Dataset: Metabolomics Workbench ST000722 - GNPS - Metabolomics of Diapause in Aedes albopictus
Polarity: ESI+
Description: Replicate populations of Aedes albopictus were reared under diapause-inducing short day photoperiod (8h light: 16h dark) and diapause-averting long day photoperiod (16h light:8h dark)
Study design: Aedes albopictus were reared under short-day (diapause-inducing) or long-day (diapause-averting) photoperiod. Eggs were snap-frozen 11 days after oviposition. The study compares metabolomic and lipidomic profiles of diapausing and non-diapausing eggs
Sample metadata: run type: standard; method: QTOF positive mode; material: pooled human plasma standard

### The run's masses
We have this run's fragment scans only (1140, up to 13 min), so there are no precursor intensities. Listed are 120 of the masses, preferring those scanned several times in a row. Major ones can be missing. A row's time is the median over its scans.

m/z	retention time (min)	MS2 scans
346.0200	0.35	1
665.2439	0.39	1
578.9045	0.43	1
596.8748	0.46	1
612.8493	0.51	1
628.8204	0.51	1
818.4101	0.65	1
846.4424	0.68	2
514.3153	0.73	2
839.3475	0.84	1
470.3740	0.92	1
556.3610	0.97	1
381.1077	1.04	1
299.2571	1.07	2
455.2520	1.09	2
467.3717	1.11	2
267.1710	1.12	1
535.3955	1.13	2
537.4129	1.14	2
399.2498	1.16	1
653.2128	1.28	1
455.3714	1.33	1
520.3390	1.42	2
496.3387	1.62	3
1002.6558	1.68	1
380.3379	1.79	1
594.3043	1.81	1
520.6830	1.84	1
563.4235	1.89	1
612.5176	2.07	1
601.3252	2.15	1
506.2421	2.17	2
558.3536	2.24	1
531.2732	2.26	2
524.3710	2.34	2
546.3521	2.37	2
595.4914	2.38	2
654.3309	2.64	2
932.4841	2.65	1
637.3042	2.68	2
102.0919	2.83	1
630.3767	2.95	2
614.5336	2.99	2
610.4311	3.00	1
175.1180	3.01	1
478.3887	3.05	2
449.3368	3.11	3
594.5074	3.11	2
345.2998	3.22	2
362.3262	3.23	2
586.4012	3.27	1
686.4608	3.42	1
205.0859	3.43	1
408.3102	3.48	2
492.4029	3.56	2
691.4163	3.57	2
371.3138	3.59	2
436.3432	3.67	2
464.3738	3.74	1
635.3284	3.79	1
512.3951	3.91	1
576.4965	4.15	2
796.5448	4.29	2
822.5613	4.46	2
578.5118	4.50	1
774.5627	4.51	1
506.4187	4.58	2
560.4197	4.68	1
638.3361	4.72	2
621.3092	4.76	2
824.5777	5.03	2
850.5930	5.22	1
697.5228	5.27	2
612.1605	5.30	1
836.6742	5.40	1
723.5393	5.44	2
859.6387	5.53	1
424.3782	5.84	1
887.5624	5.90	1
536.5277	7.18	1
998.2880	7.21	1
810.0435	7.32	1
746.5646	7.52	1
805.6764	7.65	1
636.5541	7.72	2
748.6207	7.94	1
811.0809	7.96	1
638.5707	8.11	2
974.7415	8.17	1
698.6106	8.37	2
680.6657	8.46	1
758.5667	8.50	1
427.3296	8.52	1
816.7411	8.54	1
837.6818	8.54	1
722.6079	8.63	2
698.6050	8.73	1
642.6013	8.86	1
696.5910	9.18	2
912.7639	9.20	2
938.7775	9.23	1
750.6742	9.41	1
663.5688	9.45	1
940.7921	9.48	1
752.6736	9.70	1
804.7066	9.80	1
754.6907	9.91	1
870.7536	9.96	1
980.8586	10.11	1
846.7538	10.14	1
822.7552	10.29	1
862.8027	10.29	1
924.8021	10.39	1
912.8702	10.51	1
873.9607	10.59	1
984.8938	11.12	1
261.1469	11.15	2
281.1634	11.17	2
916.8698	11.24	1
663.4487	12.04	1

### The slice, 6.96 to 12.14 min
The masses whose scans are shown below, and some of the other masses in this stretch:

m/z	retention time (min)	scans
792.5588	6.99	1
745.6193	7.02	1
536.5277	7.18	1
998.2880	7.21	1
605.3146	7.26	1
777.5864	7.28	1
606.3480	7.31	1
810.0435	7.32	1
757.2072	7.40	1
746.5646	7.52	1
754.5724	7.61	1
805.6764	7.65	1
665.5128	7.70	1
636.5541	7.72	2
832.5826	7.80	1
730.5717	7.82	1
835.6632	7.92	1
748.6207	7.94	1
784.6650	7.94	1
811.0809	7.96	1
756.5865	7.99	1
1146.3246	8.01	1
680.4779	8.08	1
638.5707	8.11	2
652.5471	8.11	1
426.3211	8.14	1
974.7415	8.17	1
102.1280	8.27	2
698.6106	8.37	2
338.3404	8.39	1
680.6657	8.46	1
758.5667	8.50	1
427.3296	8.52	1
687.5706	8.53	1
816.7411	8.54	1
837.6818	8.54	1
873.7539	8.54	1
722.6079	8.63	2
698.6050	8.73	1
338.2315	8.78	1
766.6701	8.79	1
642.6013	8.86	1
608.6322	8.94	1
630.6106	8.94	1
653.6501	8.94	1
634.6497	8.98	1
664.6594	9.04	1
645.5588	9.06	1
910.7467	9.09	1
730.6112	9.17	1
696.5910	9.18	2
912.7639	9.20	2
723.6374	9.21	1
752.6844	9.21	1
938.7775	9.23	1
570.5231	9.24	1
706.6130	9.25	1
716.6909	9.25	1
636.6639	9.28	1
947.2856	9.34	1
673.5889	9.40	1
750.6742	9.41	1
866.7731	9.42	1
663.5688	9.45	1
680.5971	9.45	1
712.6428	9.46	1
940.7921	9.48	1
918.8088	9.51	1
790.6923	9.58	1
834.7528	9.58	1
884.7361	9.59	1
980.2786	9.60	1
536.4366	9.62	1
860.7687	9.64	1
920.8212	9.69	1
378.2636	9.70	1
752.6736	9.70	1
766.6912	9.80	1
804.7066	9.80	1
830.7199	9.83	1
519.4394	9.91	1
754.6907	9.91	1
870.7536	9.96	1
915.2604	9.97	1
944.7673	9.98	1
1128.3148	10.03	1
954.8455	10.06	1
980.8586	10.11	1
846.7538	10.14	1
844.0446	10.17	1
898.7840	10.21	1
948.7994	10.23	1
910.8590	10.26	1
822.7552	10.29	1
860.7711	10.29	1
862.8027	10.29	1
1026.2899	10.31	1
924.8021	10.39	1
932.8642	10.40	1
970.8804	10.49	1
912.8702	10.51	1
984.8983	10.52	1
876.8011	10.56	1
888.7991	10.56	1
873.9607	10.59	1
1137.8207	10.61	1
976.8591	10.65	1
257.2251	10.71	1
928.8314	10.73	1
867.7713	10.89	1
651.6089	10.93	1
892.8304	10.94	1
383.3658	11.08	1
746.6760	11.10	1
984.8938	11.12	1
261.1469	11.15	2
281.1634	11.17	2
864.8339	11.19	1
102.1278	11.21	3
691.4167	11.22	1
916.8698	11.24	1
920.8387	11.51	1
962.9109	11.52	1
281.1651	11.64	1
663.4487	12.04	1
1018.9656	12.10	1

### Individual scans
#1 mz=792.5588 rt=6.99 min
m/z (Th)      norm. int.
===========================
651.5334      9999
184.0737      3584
Composition C45H79NO8P+; not identified further. Likely class: Glycerophospholipids. This scan alone may not settle the call.
Peak formulas, by exact mass: m/z 184.0737 C5H15NO4P+; m/z 651.5334 C43H71O4+

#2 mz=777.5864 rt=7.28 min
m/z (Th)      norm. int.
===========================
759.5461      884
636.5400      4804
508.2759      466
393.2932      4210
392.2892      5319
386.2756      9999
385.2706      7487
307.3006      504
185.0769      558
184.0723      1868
Tentative composition C44H82NaO9+. Another ion of the same compound would help confirm this.

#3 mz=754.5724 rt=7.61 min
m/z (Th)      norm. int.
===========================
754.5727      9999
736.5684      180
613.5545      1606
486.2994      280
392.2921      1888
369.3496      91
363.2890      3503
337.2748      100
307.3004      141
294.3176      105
A weak lead: PE O-38:4, C43H80NO7P, [M+H]+.
Peak formulas, by exact mass: m/z 307.3004 C21H39O+; m/z 363.2890 C23H39O3+; m/z 486.2994 C25H45NO6P+; m/z 613.5545 C41H73O3+; m/z 736.5684 C43H79NO6P+ (loss of H2O); m/z 754.5727 C43H81NO7P+ (precursor)

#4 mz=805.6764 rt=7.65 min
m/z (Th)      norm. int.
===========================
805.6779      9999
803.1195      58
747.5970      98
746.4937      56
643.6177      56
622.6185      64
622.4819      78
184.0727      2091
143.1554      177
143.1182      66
Probably SM 40:0;O3, C45H93N2O7P, as [M+H]+. This scan alone may not settle the call.
Peak formulas, by exact mass: m/z 143.1554 C8H19N2+; m/z 184.0727 C5H15NO4P+; m/z 747.5970 C41H84N2O7P+ (loss of C4H10); m/z 805.6779 C45H94N2O7P+ (precursor)

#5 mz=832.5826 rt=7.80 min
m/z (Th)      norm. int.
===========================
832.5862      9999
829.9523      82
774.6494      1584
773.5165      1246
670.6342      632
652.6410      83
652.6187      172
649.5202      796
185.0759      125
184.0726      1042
Composition C46H84NNaO8P+; not identified further.

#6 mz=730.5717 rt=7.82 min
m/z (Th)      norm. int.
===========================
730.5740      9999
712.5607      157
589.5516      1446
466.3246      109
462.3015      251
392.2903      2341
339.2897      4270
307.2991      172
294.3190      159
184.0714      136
A weak lead: PE O-36:2, C41H80NO7P, [M+H]+.
Peak formulas, by exact mass: m/z 307.2991 C21H39O+; m/z 339.2897 C21H39O3+; m/z 392.2903 C20H43NO4P+; m/z 589.5516 C39H73O3+; m/z 730.5740 C41H81NO7P+ (precursor)

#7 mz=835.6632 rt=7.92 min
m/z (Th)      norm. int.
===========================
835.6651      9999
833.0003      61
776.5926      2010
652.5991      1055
Probably SM 42:2;O2, C47H93N2O6P, as [M+Na]+.
Peak formulas, by exact mass: m/z 776.5926 C44H84NNaO6P+ (loss of C3H9N); m/z 835.6651 C47H93N2NaO6P+ (precursor)

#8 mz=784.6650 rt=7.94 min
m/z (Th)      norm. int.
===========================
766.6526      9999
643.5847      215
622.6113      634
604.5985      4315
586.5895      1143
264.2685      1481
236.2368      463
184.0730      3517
Neutral losses: H2O to 766.6526, C6H12O6 to 604.5985.

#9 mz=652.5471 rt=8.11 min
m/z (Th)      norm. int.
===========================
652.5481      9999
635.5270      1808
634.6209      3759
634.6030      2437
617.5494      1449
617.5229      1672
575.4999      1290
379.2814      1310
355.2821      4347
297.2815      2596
Tentative composition C39H74NO6+.

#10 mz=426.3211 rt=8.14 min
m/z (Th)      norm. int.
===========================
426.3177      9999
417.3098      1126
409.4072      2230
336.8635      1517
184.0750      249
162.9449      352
Tentative composition C24H44NO5+.

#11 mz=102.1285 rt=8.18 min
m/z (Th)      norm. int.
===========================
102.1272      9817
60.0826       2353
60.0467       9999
Tentative composition C6H16N+.

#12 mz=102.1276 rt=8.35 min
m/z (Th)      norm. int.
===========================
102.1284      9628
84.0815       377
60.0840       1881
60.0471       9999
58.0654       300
Tentative composition C6H16N+.

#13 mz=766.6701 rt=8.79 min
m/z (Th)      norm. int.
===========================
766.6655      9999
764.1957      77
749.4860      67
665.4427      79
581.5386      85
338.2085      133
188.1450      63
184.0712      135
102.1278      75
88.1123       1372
Low-mass fragments fit 102.1278 C6H16N+, 88.1123 C5H14N+.

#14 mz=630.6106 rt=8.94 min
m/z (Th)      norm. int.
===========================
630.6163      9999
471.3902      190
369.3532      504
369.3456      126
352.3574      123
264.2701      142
Composition C40H81NNaO2+; not identified further. Another ion of the same compound would help confirm this.

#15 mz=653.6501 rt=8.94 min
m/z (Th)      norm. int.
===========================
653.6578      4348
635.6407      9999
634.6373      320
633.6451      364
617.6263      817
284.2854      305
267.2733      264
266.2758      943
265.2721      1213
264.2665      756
Candidate ion formulas, none certain: C41H85N2O3+ 0.74. Top candidate: [M+H]+ of C41H84N2O3. Neutral losses: H2O to 635.6407.

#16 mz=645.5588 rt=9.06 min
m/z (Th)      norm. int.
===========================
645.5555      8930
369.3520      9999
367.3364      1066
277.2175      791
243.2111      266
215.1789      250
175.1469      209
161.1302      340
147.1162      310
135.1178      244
A weak lead: CE 18:4, C45H72O2, [M+H]+.
Peak formulas, by exact mass: m/z 277.2175 C18H29O2+; m/z 367.3364 C27H43+; m/z 369.3520 C27H45+; m/z 645.5555 C45H73O2+ (precursor)

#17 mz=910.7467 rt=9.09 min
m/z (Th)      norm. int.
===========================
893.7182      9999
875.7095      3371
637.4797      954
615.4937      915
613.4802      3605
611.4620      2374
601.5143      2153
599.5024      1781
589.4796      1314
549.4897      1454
Likely formula C57H96O7 ([M+NH4]+, ion C57H100NO7+). Likely class: Glycerolipids.
Peak formulas, by exact mass: m/z 549.4897 C35H65O4+; m/z 589.4796 C37H65O5+; m/z 599.5024 C39H67O4+; m/z 613.4802 C39H65O5+; m/z 615.4937 C39H67O5+; m/z 637.4797 C41H65O5+; m/z 875.7095 C57H95O6+ (loss of H2O + NH3); m/z 893.7182 C57H97O7+ (loss of NH3)

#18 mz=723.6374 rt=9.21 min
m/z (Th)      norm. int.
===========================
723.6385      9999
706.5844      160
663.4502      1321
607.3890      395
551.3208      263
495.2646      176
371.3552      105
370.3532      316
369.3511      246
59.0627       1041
Tentative composition C47H83N2O3+. Another ion of the same compound would help confirm this.

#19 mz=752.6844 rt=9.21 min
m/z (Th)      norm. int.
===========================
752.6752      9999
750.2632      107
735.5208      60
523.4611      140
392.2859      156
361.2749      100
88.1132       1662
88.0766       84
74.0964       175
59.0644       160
Low-mass fragments fit 88.0766 C4H10NO+, 74.0964 C4H12N+.

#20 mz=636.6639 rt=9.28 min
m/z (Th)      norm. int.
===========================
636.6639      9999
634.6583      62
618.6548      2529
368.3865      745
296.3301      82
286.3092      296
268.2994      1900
[M+H]+ of C42H85NO2; a weak lead is N-[(2S,3R)-3-hydroxyoctadecan-2-yl]tetracosanamide, CCCCCCCCCCCCCCCCCCCCCCCC(=O)NC(C)C(O)CCCCCCCCCCCCCCC or something close to it.
Peak formulas, by exact mass: m/z 268.2994 C18H38N+; m/z 286.3092 C18H40NO+; m/z 368.3865 C24H50NO+; m/z 618.6548 C42H84NO+ (loss of H2O)

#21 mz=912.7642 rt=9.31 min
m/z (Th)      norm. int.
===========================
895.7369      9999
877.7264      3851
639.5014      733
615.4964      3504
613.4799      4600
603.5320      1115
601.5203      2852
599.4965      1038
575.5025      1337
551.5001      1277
Tentative composition C57H102NO7+.
Peak formulas, by exact mass: m/z 551.5001 C35H67O4+; m/z 575.5025 C37H67O4+; m/z 601.5203 C39H69O4+; m/z 603.5320 C39H71O4+; m/z 613.4799 C39H65O5+; m/z 615.4964 C39H67O5+; m/z 639.5014 C41H67O5+; m/z 877.7264 C57H97O6+ (loss of H2O + NH3); m/z 895.7369 C57H99O7+ (loss of NH3)

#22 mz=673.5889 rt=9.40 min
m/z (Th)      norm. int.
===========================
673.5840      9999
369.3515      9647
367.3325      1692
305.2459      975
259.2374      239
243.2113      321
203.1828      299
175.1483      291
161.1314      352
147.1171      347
Candidate ion formulas, none certain: C42H77N2O4+ 0.17.

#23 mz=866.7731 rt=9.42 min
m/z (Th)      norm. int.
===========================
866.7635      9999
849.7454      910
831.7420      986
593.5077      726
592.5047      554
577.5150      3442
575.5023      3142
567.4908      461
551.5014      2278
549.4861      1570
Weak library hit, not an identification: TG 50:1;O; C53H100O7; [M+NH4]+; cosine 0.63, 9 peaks. Neutral losses: NH3 to 849.7454.

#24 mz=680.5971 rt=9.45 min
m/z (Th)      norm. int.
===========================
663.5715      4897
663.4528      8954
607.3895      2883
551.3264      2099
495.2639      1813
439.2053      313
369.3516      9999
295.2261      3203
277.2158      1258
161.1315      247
Likely formula C45H74O3 ([M+NH4]+, ion C45H78NO3+). Likely class: Steroids and steroid derivatives.
Peak formulas, by exact mass: m/z 277.2158 C18H29O2+; m/z 295.2261 C18H31O3+; m/z 369.3516 C27H45+; m/z 663.5715 C45H75O3+ (loss of NH3)

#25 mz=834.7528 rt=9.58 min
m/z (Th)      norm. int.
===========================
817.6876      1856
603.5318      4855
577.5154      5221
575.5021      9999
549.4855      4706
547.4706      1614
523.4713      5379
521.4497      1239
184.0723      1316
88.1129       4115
Tentative composition C52H100NO6+.
Peak formulas, by exact mass: m/z 523.4713 C33H63O4+; m/z 547.4706 C35H63O4+; m/z 549.4855 C35H65O4+; m/z 575.5021 C37H67O4+; m/z 577.5154 C37H69O4+; m/z 603.5318 C39H71O4+

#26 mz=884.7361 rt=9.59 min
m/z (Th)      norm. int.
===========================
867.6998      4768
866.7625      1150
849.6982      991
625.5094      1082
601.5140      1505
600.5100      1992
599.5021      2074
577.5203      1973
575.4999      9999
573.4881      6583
Tentative composition C55H98NO7+.
Peak formulas, by exact mass: m/z 573.4881 C37H65O4+; m/z 575.4999 C37H67O4+; m/z 577.5203 C37H69O4+; m/z 599.5021 C39H67O4+; m/z 600.5100 C39H68O4+•; m/z 625.5094 C40H67NO4+•; m/z 849.6982 C55H93O6+ (loss of H2O + NH3)

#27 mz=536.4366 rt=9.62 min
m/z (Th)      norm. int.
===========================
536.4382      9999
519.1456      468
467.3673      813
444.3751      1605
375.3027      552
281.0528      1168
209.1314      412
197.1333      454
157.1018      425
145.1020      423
Low-mass fragments fit 157.1018 C12H13+, 145.1020 C11H13+.

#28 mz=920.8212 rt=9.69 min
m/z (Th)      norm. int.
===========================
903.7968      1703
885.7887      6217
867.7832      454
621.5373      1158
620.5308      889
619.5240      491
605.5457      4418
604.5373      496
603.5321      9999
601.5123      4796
Tentative composition C57H110NO7+.
Peak formulas, by exact mass: m/z 603.5321 C39H71O4+; m/z 605.5457 C39H73O4+; m/z 867.7832 C57H103O5+ (loss of 2 H2O + NH3); m/z 885.7887 C57H105O6+ (loss of H2O + NH3); m/z 903.7968 C57H107O7+ (loss of NH3)

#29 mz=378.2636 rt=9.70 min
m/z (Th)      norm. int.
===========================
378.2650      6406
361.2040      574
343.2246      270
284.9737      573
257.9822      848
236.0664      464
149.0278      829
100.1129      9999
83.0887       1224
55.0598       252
Candidate ion formulas, none certain: C22H36NO4+ 0.51. Low-mass fragments fit 100.1129 C6H14N+.

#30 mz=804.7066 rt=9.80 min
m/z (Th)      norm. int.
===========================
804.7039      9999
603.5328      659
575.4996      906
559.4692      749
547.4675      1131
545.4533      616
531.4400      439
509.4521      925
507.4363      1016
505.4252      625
Composition C50H94NO6+; not identified further. Likely class: Glycerolipids.
Peak formulas, by exact mass: m/z 505.4252 C32H57O4+; m/z 531.4400 C34H59O4+; m/z 545.4533 C35H61O4+; m/z 559.4692 C36H63O4+; m/z 575.4996 C37H67O4+; m/z 603.5328 C39H71O4+; m/z 804.7039 C50H94NO6+ (precursor)

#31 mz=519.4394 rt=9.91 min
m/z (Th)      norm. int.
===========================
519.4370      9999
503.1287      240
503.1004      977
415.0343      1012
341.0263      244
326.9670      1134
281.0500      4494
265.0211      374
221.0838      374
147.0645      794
Likely siloxane background ion.

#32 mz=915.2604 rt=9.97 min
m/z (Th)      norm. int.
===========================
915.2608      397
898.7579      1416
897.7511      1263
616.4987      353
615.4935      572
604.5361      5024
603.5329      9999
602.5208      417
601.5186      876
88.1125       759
Likely siloxane background ion. This scan alone may not settle the call.

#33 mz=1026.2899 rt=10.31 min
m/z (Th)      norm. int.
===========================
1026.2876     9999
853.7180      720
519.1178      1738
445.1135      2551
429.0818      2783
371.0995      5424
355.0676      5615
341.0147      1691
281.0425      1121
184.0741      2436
Likely siloxane background ion.

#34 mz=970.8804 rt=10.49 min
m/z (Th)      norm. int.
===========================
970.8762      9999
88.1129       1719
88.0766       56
Tentative composition C62H116NO6+. This scan alone may not settle the call.

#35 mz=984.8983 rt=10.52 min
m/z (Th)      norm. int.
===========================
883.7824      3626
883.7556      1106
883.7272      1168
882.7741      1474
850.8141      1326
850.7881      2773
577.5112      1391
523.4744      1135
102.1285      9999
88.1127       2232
Tentative composition C63H118NO6+.
Peak formulas, by exact mass: m/z 88.1127 C5H14N+; m/z 102.1285 C6H16N+; m/z 850.7881 C53H104NO6+; m/z 850.8141 C61H104N+

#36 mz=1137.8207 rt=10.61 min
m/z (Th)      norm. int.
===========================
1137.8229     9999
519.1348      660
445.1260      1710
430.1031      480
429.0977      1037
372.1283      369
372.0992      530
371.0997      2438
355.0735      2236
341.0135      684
Likely siloxane background ion.

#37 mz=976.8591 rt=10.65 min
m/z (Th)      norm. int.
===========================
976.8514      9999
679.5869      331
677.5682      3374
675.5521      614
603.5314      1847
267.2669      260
Tentative composition C60H114NO8+.
Peak formulas, by exact mass: m/z 267.2669 C18H35O+; m/z 603.5314 C39H71O4+; m/z 675.5521 C42H75O6+; m/z 677.5682 C42H77O6+; m/z 679.5869 C42H79O6+; m/z 976.8514 C60H114NO8+ (precursor)

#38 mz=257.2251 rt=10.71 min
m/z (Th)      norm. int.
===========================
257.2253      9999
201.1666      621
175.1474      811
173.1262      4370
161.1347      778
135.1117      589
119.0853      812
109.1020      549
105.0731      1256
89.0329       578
Low-mass fragments fit 119.0853 C9H11+, 109.1020 C8H13+.

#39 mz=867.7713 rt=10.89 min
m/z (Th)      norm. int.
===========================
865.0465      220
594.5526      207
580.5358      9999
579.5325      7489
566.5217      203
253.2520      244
Tentative composition C55H104NaO5+. Another ion of the same compound would help confirm this.

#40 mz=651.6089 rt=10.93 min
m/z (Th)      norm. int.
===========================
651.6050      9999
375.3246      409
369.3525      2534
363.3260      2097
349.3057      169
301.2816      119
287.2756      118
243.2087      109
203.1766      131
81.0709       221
A weak lead: CE 18:1, C45H78O2, [M+H]+.
Peak formulas, by exact mass: m/z 81.0709 C6H9+; m/z 363.3260 C24H43O2+; m/z 369.3525 C27H45+; m/z 375.3246 C25H43O2+; m/z 651.6050 C45H79O2+ (precursor)

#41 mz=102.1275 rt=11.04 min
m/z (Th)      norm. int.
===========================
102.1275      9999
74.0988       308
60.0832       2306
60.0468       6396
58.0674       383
Tentative composition C6H16N+. Possibly formed in the source.

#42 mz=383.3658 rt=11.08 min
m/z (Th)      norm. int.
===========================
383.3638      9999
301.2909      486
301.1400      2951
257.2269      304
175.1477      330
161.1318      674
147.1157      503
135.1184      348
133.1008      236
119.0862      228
Low-mass fragments fit 161.1318 C12H17+, 133.1008 C10H13+, 119.0862 C9H11+.

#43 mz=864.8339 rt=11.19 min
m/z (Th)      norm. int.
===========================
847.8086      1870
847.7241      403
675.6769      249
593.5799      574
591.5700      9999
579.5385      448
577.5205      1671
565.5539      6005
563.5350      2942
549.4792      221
Tentative composition C55H110NO5+.
Peak formulas, by exact mass: m/z 565.5539 C37H73O3+; m/z 579.5385 C37H71O4+; m/z 591.5700 C39H75O3+; m/z 847.8086 C55H107O5+ (loss of NH3)

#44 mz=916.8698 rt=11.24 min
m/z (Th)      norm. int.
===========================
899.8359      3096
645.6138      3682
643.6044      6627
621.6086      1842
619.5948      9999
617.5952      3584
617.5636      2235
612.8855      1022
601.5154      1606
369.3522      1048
Composition C59H114NO5+; not identified further. This scan alone may not settle the call.

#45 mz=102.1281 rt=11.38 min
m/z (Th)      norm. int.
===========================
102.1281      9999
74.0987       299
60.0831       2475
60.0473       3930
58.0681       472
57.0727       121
Tentative composition C6H16N+.

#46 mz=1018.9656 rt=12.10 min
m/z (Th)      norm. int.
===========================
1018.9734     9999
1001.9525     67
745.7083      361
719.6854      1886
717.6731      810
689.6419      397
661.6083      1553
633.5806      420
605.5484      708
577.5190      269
Composition C65H128NO6+; not identified further. Likely class: Glycerolipids.
Peak formulas, by exact mass: m/z 577.5190 C37H69O4+; m/z 605.5484 C39H73O4+; m/z 633.5806 C41H77O4+; m/z 661.6083 C43H81O4+; m/z 689.6419 C45H85O4+; m/z 717.6731 C47H89O4+; m/z 745.7083 C49H93O4+; m/z 1018.9734 C65H128NO6+ (precursor)

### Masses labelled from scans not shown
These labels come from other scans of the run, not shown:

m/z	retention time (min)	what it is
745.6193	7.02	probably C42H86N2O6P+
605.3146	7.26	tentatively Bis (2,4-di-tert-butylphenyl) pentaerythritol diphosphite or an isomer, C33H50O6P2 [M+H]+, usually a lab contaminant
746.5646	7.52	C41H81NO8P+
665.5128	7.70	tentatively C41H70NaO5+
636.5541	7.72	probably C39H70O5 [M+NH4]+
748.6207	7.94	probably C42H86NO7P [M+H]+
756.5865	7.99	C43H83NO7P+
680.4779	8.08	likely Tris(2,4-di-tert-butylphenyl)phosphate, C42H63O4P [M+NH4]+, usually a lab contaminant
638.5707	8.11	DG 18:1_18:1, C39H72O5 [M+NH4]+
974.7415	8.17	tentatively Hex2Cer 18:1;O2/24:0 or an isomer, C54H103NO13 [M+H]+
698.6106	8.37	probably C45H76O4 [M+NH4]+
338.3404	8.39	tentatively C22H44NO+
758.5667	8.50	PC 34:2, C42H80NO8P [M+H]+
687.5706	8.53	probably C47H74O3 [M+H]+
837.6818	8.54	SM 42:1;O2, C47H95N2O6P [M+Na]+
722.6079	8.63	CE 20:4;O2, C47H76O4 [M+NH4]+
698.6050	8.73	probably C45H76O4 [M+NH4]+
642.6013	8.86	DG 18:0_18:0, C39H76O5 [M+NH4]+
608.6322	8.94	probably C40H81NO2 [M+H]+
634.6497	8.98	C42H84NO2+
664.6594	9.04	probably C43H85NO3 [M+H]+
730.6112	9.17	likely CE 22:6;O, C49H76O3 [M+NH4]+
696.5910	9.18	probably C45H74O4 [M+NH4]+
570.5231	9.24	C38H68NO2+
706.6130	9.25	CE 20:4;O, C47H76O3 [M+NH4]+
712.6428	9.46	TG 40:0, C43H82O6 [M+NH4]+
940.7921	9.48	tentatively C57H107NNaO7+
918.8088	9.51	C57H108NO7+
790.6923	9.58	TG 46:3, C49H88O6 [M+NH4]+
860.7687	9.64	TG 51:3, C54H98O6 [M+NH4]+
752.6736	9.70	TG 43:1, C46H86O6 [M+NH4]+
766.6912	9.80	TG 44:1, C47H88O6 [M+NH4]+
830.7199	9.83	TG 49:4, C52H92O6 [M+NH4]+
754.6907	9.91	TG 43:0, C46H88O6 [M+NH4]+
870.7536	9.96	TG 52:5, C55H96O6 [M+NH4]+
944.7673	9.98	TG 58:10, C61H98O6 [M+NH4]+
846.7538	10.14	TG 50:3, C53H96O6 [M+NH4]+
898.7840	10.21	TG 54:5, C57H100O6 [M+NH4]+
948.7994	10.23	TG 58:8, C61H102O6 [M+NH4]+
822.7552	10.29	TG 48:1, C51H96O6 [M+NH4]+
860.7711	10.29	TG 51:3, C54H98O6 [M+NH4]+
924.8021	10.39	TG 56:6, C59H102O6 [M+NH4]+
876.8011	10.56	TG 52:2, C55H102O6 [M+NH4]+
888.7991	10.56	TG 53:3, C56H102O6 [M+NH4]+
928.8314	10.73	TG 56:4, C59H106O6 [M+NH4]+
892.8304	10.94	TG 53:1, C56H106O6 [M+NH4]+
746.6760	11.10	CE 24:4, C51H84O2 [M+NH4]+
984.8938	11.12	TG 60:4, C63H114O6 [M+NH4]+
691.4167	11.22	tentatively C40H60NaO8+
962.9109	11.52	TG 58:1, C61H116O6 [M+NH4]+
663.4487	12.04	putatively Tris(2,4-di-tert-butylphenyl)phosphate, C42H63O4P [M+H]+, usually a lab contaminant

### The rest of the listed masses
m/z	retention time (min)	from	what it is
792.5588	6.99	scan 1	probably C45H79NO8P+
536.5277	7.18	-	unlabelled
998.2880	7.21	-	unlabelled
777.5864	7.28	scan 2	tentatively C44H82NaO9+
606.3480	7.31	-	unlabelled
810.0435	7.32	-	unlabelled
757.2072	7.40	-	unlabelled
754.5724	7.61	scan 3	tentatively PE O-38:4, C43H80NO7P [M+H]+
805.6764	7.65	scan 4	likely SM 40:0;O3, C45H93N2O7P [M+H]+
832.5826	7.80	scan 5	probably C46H84NNaO8P+
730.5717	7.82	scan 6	tentatively PE O-36:2, C41H80NO7P [M+H]+
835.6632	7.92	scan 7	likely SM 42:2;O2, C47H93N2O6P [M+Na]+
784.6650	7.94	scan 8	unlabelled
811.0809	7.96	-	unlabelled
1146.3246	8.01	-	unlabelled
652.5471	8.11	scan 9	tentatively C39H74NO6+
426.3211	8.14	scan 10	tentatively C24H44NO5+
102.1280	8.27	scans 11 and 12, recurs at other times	tentatively C6H16N+ (perhaps background, or a peak's tail)
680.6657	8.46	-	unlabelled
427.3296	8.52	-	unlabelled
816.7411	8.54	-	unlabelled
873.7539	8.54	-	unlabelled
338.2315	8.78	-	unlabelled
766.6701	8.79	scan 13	unlabelled
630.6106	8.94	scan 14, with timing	probably [M+Na]+ of the molecule that gives 608.6322 (C40H81NO2)
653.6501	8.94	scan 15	unlabelled
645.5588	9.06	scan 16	tentatively CE 18:4, C45H72O2 [M+H]+
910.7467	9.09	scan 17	probably C57H96O7 [M+NH4]+
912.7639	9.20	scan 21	tentatively C57H102NO7+
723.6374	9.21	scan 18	tentatively C47H83N2O3+
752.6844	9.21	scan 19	unlabelled
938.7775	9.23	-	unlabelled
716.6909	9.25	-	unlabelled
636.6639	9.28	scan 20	tentatively N-[(2S,3R)-3-hydroxyoctadecan-2-yl]tetracosanamide or an isomer, C42H85NO2 [M+H]+
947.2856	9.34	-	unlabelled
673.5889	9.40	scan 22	unlabelled
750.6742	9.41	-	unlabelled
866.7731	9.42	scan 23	unlabelled
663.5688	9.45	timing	probably [M+H]+ of the molecule that gives 680.5971 (C45H74O3)
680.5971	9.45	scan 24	probably C45H74O3 [M+NH4]+
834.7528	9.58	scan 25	tentatively C52H100NO6+
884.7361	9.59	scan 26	tentatively C55H98NO7+
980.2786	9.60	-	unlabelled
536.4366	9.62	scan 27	unlabelled
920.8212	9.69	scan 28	tentatively C57H110NO7+
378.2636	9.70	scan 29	unlabelled
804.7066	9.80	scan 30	C50H94NO6+
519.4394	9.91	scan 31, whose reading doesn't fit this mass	unlabelled
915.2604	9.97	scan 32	probably a siloxane background ion
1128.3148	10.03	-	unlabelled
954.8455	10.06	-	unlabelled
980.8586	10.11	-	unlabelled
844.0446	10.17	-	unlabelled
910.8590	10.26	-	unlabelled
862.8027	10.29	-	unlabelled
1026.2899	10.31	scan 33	probably a siloxane background ion
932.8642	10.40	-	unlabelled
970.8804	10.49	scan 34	tentatively C62H116NO6+
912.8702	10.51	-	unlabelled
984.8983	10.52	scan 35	tentatively C63H118NO6+
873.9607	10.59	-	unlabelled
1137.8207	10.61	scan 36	probably a siloxane background ion
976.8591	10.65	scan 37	tentatively C60H114NO8+
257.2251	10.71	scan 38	unlabelled
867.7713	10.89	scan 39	tentatively C55H104NaO5+
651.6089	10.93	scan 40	tentatively CE 18:1, C45H78O2 [M+H]+
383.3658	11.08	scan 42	unlabelled
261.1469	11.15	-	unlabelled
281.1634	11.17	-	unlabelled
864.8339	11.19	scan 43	tentatively C55H110NO5+
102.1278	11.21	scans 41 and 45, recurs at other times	tentatively C6H16N+ (perhaps background, or a peak's tail)
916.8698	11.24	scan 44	probably C59H114NO5+
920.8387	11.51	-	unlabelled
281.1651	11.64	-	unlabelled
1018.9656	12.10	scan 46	C65H128NO6+

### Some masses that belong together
- At 8.94 min, 2 masses probably come from one molecule, C40H81NO2: 608.6322 [M+H]+ and 630.6106 [M+Na]+.
- At 9.45 min, 2 masses probably come from one molecule, C45H74O3: 680.5971 [M+NH4]+ and 663.5688 [M+H]+.